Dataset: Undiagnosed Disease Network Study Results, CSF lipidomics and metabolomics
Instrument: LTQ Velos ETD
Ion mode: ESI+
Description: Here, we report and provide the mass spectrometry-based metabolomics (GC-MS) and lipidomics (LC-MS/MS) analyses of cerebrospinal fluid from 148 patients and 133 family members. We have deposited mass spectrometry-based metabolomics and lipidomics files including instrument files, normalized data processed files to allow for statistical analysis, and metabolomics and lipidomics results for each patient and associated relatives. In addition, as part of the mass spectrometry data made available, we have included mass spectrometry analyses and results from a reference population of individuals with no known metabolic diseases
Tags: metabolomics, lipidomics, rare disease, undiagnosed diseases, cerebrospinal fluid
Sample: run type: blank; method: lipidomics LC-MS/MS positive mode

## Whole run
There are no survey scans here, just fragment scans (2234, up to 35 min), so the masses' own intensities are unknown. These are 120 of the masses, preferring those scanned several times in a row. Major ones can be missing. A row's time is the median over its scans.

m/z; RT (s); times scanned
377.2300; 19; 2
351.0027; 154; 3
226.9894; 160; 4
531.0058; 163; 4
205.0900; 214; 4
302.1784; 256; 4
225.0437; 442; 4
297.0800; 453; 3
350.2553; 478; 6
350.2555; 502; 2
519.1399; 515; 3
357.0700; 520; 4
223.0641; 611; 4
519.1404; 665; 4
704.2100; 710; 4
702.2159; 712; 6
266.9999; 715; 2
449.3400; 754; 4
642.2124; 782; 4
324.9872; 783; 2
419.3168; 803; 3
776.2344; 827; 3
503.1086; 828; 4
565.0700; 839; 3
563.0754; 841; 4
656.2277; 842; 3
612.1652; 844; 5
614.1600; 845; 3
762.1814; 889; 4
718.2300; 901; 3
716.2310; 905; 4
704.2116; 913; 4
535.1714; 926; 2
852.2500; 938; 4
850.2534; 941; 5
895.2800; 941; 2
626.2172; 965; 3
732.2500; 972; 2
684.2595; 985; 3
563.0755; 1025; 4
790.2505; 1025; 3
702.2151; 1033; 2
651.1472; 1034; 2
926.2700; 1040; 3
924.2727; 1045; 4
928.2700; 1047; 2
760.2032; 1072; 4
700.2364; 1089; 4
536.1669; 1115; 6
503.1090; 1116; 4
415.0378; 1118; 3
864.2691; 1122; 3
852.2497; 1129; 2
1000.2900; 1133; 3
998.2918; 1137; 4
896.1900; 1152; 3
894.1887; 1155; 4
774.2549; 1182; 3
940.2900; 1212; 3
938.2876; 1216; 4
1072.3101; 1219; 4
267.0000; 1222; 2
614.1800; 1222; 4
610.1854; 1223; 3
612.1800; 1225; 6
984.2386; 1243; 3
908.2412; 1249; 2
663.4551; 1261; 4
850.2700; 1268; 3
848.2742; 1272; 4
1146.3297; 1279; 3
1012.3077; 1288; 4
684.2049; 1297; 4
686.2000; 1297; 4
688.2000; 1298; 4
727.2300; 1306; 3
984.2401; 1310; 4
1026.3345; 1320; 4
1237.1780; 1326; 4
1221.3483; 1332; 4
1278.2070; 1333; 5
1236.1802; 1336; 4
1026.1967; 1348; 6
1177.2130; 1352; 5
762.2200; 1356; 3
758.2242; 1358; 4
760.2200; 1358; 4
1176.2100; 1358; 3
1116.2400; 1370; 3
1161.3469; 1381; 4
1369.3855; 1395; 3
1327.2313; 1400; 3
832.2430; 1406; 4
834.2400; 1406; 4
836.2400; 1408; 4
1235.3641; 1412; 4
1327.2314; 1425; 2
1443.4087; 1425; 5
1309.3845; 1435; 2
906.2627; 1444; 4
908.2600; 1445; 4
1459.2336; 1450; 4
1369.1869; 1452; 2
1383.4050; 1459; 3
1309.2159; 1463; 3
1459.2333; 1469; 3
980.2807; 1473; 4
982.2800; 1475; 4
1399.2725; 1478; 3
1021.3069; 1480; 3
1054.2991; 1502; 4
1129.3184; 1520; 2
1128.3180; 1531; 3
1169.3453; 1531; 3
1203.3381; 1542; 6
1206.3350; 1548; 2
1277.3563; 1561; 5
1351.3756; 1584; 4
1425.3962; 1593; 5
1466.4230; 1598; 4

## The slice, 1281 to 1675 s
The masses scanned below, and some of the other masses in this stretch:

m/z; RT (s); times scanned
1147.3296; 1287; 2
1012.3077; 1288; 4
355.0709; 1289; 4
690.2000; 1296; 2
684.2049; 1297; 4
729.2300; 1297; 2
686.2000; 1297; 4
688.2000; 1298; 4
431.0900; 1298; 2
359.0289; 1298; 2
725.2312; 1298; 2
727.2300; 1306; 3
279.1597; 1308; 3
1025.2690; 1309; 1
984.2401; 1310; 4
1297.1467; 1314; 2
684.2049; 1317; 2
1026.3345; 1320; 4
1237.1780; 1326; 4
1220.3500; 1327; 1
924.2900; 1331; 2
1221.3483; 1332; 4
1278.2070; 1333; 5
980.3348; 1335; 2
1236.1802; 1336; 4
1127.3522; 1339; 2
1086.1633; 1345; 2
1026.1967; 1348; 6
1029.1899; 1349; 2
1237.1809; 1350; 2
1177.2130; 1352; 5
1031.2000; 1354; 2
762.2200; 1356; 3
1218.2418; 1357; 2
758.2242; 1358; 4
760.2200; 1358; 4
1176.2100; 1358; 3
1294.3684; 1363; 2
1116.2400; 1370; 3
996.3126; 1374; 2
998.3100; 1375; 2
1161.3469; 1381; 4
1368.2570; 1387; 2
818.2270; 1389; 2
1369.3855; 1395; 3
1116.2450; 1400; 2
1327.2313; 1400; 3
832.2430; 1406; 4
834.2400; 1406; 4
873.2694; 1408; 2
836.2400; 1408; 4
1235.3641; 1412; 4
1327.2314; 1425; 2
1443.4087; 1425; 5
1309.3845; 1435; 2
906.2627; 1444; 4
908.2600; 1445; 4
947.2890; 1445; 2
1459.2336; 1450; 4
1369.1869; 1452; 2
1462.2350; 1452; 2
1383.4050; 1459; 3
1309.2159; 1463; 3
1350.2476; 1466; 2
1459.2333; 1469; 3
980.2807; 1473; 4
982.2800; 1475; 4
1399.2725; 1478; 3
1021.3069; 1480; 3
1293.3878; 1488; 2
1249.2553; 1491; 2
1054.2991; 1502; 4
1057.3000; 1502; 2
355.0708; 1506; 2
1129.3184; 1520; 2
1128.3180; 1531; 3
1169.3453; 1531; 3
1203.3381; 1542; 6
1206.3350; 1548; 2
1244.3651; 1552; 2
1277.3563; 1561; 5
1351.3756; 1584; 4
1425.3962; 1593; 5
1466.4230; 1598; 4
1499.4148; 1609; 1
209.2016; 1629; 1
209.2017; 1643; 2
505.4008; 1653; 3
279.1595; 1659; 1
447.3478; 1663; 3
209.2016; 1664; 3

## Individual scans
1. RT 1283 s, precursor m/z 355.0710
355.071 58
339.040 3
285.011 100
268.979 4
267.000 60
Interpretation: Likely siloxane background ion.

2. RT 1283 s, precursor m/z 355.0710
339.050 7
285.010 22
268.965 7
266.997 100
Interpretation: Likely siloxane background ion. A better scan would help confirm this.

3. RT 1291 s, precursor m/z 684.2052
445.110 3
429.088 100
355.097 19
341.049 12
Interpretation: Likely siloxane background ion.

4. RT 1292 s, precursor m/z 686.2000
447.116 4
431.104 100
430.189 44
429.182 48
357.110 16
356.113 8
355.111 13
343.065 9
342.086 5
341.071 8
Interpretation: Likely siloxane background ion. A better scan would help confirm this.

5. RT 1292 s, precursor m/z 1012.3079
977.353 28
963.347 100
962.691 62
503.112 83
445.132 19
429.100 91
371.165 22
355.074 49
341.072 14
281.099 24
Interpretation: Likely siloxane background ion. A better scan would help confirm this.

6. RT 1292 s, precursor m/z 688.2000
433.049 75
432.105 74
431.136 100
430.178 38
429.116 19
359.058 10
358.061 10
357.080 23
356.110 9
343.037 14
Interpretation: Tentative formulas, best first: C29H39NO16P+, score 0.08. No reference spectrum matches.

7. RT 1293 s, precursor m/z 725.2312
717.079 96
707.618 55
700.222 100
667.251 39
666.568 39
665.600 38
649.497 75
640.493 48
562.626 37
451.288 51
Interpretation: Tentative composition C33H41O18+. A better scan would help confirm this.

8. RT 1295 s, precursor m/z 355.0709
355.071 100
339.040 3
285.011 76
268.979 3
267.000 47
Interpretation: Likely siloxane background ion.

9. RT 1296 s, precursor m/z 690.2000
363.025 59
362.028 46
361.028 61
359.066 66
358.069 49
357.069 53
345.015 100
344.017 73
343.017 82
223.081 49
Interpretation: Tentative formulas, best first: C30H37NNaO16+, score 0.11. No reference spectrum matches.

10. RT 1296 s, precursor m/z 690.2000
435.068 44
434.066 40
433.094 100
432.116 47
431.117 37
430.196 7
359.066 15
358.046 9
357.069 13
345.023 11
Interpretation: Tentative formulas, best first: C32H36NO16+, score 0.19. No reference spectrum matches.

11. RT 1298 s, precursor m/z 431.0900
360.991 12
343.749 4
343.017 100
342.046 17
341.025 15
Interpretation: Tentative formulas, best first: C26H16NaO5+, score 0.29. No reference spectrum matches.

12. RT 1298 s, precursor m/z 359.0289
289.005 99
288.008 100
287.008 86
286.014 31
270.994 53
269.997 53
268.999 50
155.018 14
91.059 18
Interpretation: Tentative formulas, best first: C9H16N2O9PS+, score 0.12. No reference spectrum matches.

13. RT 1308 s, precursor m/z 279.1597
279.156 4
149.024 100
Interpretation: Ion C16H23O4+, likely [M+H]+ of C16H22O4; structure open.
Assigned peaks: 279.156: C16H23O4+ precursor | 149.024: C8H5O3+ (loss of C8H18O)
Structure candidates for C16H22O4 [M+H]+, most likely first: Octyl hydrogen phthalate, CCCCCCCCOC(=O)c1ccccc1C(=O)O 0.15 | Diisobutyl phthalate, CC(C)COC(=O)c1ccccc1C(=O)OCC(C)C 0.06 | Dibutyl phthalate, CCCCOC(=O)c1ccccc1C(=O)OCCCC 0.06 | not listed 0.73

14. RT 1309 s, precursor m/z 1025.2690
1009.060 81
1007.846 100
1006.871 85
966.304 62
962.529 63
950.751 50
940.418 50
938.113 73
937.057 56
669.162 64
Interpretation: Formula: undetermined. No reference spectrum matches.

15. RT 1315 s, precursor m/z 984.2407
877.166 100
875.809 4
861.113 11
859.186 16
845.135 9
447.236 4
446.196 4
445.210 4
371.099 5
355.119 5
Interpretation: Likely siloxane background ion. A better scan would help confirm this.

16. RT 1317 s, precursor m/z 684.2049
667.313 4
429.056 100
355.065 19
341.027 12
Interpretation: Likely siloxane background ion. A better scan would help confirm this.

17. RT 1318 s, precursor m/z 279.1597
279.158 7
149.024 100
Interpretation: Ion C16H23O4+, likely [M+H]+ of C16H22O4; structure open. Likely class: Benzene and substituted derivatives.
Assigned peaks: 279.158: C16H23O4+ precursor | 149.024: C8H5O3+ (loss of C8H18O)
Structure candidates for C16H22O4 [M+H]+, most likely first: Dibutyl phthalate, CCCCOC(=O)c1ccccc1C(=O)OCCCC 0.26 | Diisobutyl phthalate, CC(C)COC(=O)c1ccccc1C(=O)OCC(C)C 0.05 | Octyl hydrogen phthalate, CCCCCCCCOC(=O)c1ccccc1C(=O)O 0.05 | not listed 0.64

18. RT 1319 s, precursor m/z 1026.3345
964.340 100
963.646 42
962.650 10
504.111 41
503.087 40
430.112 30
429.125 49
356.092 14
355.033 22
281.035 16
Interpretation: Likely siloxane background ion. A better scan would help confirm this.

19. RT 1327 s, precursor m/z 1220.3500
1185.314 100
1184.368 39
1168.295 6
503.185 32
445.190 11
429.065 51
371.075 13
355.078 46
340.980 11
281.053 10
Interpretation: Losses from the precursor: H2O + NH3 to 1185.314, HCl to 1184.368. Formula: undetermined. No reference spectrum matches.

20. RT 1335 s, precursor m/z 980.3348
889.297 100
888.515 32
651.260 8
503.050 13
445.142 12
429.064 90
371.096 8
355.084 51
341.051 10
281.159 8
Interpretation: Likely siloxane background ion. A better scan would help confirm this.

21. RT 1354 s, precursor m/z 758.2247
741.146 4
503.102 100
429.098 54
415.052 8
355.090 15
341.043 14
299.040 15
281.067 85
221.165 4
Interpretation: Likely siloxane background ion. A better scan would help confirm this.

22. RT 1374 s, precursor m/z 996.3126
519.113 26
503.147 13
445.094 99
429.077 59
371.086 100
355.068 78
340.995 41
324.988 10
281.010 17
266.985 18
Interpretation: Likely siloxane background ion. A better scan would help confirm this.

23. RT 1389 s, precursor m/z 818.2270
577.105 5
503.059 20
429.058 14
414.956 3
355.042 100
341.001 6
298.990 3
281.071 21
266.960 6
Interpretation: Likely siloxane background ion. A better scan would help confirm this.

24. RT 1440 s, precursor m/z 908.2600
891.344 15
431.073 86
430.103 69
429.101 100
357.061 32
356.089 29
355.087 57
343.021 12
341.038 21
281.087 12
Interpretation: Likely siloxane background ion. A better scan would help confirm this.

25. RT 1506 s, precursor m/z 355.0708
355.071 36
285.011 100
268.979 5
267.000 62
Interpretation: Likely siloxane background ion.

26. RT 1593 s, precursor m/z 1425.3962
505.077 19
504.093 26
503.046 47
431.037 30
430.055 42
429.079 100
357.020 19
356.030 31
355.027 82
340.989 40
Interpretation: Likely siloxane background ion. A better scan would help confirm this.

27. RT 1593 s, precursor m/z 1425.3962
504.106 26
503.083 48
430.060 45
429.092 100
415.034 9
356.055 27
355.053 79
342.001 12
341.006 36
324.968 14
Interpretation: Likely siloxane background ion. A better scan would help confirm this.

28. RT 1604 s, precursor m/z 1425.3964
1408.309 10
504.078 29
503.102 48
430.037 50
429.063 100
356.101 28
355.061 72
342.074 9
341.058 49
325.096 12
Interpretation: Likely siloxane background ion. A better scan would help confirm this.

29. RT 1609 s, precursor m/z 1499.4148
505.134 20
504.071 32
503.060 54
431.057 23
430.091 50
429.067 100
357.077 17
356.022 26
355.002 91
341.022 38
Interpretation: Likely siloxane background ion. A better scan would help confirm this.

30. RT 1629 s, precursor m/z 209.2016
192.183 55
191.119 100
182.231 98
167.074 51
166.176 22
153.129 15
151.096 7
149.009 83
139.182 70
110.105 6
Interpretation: Composition C13H25N2+; not identified further. A better scan would help confirm this.

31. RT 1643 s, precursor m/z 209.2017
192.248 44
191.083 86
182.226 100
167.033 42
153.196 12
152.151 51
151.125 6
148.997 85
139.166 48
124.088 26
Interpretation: Composition C13H25N2+; not identified further. A better scan would help confirm this.

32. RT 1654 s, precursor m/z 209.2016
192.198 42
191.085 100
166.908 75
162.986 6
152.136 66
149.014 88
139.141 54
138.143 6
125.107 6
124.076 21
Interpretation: Composition C13H25N2+; not identified further. A better scan would help confirm this.

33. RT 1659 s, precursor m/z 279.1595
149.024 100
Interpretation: Ion C16H23O4+, likely [M+H]+ of C16H22O4; structure open. Likely class: Benzene and substituted derivatives.
Assigned peaks: 149.024: C8H5O3+ (loss of C8H18O)
Structure candidates for C16H22O4 [M+H]+, most likely first: Octyl hydrogen phthalate, CCCCCCCCOC(=O)c1ccccc1C(=O)O 0.15 | Diisobutyl phthalate, CC(C)COC(=O)c1ccccc1C(=O)OCC(C)C 0.06 | Dibutyl phthalate, CCCCOC(=O)c1ccccc1C(=O)OCCCC 0.06 | not listed 0.73

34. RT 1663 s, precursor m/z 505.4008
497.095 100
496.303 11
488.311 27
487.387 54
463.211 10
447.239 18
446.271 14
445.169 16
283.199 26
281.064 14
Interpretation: Tentative composition C30H53N2O4+. A better scan would help confirm this.

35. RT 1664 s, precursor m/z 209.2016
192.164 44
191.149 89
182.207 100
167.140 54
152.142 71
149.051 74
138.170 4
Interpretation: Composition C13H25N2+; not identified further. A better scan would help confirm this.

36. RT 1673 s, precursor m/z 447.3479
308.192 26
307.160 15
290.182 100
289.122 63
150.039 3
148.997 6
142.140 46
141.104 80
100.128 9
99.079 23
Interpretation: Tentative composition C28H47O4+. A better scan would help confirm this. Much of the strong signal is not assigned to this ion.

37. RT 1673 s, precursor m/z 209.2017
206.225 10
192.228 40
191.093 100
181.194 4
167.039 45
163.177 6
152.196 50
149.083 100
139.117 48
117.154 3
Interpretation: Composition C13H25N2+; not identified further. A better scan would help confirm this.

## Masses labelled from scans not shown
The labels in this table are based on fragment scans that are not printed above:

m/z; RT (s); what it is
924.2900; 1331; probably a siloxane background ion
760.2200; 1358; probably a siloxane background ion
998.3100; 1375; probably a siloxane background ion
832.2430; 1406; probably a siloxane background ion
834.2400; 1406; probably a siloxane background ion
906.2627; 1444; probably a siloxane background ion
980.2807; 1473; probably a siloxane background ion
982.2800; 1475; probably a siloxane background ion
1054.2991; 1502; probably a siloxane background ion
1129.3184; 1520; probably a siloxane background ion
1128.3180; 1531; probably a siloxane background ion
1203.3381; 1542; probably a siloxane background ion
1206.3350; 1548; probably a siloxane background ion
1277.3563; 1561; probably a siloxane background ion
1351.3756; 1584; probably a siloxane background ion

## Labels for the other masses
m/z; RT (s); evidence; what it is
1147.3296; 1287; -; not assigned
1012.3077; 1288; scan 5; probably a siloxane background ion
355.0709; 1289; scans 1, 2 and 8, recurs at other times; probably a siloxane background ion (perhaps background, or a peak's tail)
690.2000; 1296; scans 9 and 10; not assigned
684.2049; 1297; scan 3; probably a siloxane background ion
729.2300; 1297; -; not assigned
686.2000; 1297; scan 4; probably a siloxane background ion
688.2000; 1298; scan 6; not assigned
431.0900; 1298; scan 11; not assigned
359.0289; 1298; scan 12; not assigned
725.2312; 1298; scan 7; tentatively C33H41O18+
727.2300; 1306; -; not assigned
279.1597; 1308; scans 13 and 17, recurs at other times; probably C16H22O4 [M+H]+ (perhaps background, or a peak's tail)
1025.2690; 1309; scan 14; not assigned
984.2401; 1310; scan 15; probably a siloxane background ion
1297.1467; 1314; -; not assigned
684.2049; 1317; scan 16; probably a siloxane background ion
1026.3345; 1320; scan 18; probably a siloxane background ion
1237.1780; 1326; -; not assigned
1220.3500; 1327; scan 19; not assigned
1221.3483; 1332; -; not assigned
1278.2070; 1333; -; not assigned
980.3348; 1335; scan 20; probably a siloxane background ion
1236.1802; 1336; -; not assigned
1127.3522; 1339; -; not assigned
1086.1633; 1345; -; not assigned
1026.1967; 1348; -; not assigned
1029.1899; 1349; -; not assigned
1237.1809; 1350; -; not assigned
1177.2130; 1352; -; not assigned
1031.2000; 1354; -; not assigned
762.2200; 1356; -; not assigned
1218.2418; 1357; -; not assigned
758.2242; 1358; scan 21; probably a siloxane background ion
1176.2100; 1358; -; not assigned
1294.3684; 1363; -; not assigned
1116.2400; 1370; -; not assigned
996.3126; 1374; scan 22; probably a siloxane background ion
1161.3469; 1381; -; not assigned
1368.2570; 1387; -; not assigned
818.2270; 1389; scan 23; probably a siloxane background ion
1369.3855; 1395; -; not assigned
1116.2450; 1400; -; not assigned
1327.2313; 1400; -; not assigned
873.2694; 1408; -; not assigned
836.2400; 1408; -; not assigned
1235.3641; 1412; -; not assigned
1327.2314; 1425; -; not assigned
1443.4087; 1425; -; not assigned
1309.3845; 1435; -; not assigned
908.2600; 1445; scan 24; probably a siloxane background ion
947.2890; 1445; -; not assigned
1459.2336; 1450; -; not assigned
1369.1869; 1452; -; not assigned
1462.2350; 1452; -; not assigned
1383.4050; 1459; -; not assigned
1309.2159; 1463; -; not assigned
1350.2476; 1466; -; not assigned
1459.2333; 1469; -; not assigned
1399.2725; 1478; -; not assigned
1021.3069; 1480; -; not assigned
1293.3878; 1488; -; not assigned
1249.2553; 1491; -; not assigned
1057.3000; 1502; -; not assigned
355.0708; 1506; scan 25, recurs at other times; probably a siloxane background ion (perhaps background, or a peak's tail)
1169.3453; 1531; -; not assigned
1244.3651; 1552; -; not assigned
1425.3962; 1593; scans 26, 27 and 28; probably a siloxane background ion
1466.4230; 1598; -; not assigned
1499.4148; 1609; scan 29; probably a siloxane background ion
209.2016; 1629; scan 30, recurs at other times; probably C13H25N2+ (perhaps background, or a peak's tail)
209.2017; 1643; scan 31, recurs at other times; probably C13H25N2+ (perhaps background, or a peak's tail)
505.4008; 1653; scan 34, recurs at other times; tentatively C30H53N2O4+ (perhaps background, or a peak's tail)
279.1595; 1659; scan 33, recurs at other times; probably C16H22O4 [M+H]+ (perhaps background, or a peak's tail)
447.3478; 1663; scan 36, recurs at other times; tentatively C28H47O4+ (the spectrum may be mixed) (perhaps background, or a peak's tail)
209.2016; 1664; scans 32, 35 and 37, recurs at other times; probably C13H25N2+ (perhaps background, or a peak's tail)